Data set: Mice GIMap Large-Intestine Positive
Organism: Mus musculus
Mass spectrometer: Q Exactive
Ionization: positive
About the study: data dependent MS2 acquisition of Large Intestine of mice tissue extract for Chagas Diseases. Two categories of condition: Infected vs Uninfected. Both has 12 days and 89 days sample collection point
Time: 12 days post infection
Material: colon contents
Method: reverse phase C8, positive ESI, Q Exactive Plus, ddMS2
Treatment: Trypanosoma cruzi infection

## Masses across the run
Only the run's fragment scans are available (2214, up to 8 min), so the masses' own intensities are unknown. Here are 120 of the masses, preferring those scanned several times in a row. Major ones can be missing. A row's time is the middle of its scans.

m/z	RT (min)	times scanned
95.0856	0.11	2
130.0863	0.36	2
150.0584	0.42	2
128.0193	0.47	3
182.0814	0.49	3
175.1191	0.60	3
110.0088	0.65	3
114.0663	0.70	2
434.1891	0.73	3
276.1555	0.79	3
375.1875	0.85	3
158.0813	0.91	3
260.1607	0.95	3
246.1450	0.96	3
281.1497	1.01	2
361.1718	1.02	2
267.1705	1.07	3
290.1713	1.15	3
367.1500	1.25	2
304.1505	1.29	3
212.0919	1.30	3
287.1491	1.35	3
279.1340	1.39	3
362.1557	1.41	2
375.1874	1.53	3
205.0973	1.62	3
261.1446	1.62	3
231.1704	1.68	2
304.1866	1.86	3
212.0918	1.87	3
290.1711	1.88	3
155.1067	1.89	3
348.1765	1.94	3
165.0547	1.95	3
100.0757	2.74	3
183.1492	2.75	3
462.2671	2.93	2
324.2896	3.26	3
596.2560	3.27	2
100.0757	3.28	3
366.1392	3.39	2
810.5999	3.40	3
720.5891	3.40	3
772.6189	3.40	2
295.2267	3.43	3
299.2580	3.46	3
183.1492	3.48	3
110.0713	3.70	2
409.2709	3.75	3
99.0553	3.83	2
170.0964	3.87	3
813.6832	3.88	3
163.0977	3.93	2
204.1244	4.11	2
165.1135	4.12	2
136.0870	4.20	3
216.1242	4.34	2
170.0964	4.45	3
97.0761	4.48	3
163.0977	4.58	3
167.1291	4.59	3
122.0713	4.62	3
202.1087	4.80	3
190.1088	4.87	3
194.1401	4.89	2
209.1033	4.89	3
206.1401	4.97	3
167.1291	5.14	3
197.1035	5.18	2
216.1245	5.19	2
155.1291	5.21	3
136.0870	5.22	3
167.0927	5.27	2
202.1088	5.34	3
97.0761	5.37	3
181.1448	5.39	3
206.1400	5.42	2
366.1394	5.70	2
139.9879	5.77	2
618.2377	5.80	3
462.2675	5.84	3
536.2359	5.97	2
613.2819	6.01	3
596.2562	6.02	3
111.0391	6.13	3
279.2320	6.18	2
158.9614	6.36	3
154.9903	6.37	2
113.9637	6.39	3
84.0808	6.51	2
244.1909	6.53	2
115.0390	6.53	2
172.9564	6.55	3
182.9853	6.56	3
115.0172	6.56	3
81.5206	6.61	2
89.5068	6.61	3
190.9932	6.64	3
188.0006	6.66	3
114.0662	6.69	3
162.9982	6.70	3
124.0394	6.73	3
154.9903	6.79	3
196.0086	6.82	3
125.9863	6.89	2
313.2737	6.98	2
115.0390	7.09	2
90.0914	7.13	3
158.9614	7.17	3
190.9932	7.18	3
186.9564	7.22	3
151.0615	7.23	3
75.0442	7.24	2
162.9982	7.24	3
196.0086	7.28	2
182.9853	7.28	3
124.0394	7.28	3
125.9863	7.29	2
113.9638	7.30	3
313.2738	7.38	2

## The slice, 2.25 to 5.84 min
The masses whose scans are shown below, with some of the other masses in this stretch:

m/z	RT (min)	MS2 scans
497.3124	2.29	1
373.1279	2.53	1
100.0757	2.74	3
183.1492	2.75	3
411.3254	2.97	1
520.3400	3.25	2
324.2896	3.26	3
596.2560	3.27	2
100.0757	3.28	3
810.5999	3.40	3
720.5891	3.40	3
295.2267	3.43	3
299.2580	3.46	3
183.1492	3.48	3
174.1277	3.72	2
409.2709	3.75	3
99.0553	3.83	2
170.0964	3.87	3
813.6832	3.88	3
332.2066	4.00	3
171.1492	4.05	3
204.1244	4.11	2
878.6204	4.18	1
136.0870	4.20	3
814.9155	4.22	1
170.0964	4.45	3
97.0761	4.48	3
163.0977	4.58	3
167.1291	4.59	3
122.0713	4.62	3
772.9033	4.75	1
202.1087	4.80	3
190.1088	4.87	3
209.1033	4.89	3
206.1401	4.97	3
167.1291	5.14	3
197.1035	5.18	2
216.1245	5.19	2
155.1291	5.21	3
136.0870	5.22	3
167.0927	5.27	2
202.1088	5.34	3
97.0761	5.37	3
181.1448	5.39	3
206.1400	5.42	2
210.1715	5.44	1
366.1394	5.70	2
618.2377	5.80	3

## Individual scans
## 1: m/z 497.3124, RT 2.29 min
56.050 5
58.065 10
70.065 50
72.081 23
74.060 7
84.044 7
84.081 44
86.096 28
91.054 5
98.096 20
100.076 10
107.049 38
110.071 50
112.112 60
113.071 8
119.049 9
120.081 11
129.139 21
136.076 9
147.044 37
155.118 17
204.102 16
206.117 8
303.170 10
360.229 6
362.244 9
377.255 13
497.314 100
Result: Assigned ions: 147.044 C9H7O2+, 112.112 C7H14N+, 110.071 C5H8N3+, 107.049 C7H7O+, 84.081 C5H10N+, 70.065 C4H8N+. Ion C28H41N4O4+, likely [M+H]+ of C28H40N4O4; structure open. Estimated probability 0.90.
Candidates for C28H40N4O4 [M+H]+, with the chance of each:
O=C1CC(c2ccc(O)cc2)NCCCNCCCCN(C(=O)CCc2ccc(O)cc2)CCCN1 (in silico): 20%
none of these: 80%

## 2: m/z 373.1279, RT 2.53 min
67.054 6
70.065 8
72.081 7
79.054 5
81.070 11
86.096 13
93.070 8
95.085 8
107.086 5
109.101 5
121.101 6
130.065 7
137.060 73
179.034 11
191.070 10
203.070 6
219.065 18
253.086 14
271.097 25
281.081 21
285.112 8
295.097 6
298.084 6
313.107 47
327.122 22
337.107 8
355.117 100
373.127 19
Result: Tentative formulas, best first: C12H25N2O9S+, score 0.17. Precursor loses H2O to 355.117, CH2O2 to 327.122, C2H4O2 to 313.107. Low-mass fragments fit 95.085 C7H11+, 93.070 C7H9+, 86.096 C5H12N+, 81.070 C6H9+, 70.065 C4H8N+.

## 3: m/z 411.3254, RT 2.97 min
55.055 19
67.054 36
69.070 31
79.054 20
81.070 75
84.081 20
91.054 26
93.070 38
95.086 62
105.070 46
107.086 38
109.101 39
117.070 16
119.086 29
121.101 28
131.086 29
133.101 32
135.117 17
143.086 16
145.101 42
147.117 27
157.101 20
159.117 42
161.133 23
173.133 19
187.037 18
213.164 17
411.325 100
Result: Low-mass fragments fit 159.117 C12H15+, 145.101 C11H13+, 105.070 C8H9+, 95.086 C7H11+, 81.070 C6H9+.

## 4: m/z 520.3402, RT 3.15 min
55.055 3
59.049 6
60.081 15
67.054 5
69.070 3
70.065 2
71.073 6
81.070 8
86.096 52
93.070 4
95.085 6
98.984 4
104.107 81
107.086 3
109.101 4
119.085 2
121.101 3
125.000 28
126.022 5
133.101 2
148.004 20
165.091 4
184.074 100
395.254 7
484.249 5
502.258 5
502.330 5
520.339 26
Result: Fragment formulas: 184.074 C5H15NO4P+, 125.000 C2H6O4P+, 104.107 C5H14NO+, 86.096 C5H12N+, 81.070 C6H9+, 60.081 C3H10N+. Fragments are those of a lysophosphatidylcholine. Mass fits LPC 18:2, C26H50NO7P, as [M+H]+.

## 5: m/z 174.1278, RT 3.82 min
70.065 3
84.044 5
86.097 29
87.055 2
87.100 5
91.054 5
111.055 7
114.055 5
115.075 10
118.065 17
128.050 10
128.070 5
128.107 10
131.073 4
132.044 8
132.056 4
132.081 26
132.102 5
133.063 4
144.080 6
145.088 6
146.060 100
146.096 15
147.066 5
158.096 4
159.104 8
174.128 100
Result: Ion formula C12H16N+; adduct and structure open.

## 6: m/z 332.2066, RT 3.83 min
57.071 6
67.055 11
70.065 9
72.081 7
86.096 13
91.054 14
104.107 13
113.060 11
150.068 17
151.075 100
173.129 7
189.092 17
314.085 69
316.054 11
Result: Low-mass fragments fit 113.060 C6H9O2+, 104.107 C5H14NO+, 91.054 C7H7+, 86.096 C5H12N+, 67.055 C5H7+.

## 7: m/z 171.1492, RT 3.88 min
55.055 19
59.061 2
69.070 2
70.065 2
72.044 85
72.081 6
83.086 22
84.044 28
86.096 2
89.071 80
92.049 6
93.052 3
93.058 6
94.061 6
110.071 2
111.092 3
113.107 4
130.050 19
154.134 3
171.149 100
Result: Assigned ions: 89.071 C3H9N2O+, 84.044 C4H6NO+, 83.086 C6H11+, 72.044 C3H6NO+. Tentatively 3-Cyclohexyl-1,1-dimethylurea, CN(C)C(=O)NC1CCCCC1 (C9H18N2O, [M+H]+). Estimated probability 0.59.
Candidates for C9H18N2O [M+H]+, with the chance of each:
3-Cyclohexyl-1,1-dimethylurea, CN(C)C(=O)NC1CCCCC1: 59%
N,N,4,4,6-pentamethyl-5,6-dihydro-1,3-oxazin-2-amine, CC1CC(C)(C)N=C(N(C)C)O1: 10%
none of these: 31%

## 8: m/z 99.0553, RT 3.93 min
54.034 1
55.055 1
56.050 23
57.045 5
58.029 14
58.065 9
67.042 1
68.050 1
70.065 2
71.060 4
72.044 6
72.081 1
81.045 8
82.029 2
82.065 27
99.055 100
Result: Ion formula C4H7N2O+; adduct and structure open. Estimated probability 1.00.

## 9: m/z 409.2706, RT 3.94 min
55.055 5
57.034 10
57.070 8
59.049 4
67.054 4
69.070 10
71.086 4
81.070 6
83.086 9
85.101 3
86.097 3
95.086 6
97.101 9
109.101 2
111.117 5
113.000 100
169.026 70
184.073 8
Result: Ion C20H42O6P+, likely [M+H]+ of C20H41O6P; structure open. Estimated probability 0.90.
Candidates for C20H41O6P [M+H]+, with the chance of each:
CCCCCCCCCCCCCCCC1OCC(COP(=O)(O)OC)O1 (in silico): 19%
none of these: 81%

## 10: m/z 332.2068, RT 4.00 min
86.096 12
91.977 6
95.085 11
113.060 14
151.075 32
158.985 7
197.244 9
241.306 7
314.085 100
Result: Low-mass fragments fit 113.060 C6H9O2+, 95.085 C7H11+, 86.096 C5H12N+.

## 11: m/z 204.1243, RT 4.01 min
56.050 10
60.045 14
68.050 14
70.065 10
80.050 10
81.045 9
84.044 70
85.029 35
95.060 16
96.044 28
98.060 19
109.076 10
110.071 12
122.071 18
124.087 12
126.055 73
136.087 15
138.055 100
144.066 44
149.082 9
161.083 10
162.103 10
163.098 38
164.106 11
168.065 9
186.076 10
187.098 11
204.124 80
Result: Tentative composition C10H14N5+. A better scan would help confirm this.

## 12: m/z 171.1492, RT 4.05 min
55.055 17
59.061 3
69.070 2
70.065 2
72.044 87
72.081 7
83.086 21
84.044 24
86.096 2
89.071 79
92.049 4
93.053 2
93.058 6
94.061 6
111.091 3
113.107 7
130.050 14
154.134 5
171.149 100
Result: Peaks explained: 89.071 C3H9N2O+, 84.044 C4H6NO+, 83.086 C6H11+, 72.081 C4H10N+, 72.044 C3H6NO+, 55.055 C4H7+. Ion C9H19N2O+, likely [M+H]+ of C9H18N2O; structure open. Estimated probability 0.85.
Candidates for C9H18N2O [M+H]+, with the chance of each:
3-Cyclohexyl-1,1-dimethylurea, CN(C)C(=O)NC1CCCCC1: 33%
none of these: 67%

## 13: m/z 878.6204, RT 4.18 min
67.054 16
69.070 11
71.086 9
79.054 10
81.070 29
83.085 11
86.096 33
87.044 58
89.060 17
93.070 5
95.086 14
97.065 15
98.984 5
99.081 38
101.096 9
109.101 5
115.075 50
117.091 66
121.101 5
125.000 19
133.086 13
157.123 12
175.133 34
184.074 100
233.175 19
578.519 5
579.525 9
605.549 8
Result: Low-mass fragments fit 117.091 C6H13O2+, 115.075 C6H11O2+, 99.081 C6H11O+, 87.044 C4H7O2+, 86.096 C5H12N+.

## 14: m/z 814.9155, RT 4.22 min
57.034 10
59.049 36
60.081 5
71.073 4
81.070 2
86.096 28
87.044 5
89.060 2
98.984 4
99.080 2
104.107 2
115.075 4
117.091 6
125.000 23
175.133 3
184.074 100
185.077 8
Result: Low-mass fragments fit 117.091 C6H13O2+, 86.096 C5H12N+, 60.081 C3H10N+, 59.049 C3H7O+, 57.034 C3H5O+.

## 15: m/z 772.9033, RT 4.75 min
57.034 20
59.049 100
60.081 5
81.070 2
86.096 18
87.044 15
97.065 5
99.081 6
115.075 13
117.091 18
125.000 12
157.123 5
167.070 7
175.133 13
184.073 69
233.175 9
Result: Low-mass fragments fit 117.091 C6H13O2+, 87.044 C4H7O2+, 86.096 C5H12N+, 59.049 C3H7O+, 57.034 C3H5O+.

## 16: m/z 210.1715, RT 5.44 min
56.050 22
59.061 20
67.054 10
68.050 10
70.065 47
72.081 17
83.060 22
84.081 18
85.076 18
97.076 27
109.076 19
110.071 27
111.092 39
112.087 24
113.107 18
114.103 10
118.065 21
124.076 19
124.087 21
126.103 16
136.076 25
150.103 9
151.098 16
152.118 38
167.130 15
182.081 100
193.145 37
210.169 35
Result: Tentative composition C10H20N5+. Estimated probability 0.69.

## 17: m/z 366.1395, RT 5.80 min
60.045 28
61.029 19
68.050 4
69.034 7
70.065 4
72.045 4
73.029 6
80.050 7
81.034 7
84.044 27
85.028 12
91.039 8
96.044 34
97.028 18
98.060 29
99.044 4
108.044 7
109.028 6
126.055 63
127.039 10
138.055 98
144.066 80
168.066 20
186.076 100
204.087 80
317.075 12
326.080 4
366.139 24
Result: Peaks explained: 186.076 C8H12NO4+, 138.055 C7H8NO2+. Ion formula C14H24NO10+; adduct and structure open. Estimated probability 1.00. Likely class: Organooxygen compounds.

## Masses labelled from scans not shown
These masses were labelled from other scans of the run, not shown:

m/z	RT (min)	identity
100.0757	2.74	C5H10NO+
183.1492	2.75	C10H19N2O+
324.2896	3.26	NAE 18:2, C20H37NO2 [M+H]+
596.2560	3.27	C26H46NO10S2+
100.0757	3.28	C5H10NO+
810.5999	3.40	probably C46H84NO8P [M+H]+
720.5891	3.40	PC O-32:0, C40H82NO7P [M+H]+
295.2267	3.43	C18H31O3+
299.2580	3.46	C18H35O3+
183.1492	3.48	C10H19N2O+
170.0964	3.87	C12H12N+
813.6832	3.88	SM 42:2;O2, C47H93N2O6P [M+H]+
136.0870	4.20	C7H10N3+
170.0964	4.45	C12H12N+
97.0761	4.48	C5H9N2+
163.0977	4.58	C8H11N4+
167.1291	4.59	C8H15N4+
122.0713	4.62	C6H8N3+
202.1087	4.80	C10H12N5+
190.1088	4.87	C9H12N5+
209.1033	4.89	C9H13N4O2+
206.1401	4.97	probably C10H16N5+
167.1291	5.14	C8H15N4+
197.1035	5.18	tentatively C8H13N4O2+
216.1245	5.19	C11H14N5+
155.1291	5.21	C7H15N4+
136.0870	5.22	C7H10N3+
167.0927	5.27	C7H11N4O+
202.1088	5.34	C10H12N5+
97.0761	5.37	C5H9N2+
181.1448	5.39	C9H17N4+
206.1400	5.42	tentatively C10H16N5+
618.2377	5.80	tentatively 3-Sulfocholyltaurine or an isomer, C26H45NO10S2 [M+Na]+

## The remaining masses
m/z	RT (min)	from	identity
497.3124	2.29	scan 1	probably C28H40N4O4 [M+H]+
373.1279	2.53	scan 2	no label
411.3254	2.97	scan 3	no label
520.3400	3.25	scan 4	LPC 18:2, C26H50NO7P [M+H]+
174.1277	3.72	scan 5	probably C12H16N+
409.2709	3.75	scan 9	probably C20H41O6P [M+H]+
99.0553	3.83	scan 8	C4H7N2O+
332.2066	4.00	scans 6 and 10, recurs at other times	no label (perhaps background, or a peak's tail)
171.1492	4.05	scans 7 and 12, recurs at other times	tentatively 3-Cyclohexyl-1,1-dimethylurea, C9H18N2O [M+H]+ (perhaps background, or a peak's tail)
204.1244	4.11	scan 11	tentatively C10H14N5+
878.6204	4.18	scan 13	no label
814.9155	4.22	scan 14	no label
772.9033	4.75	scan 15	no label
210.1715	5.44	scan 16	tentatively C10H20N5+
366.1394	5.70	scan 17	C14H24NO10+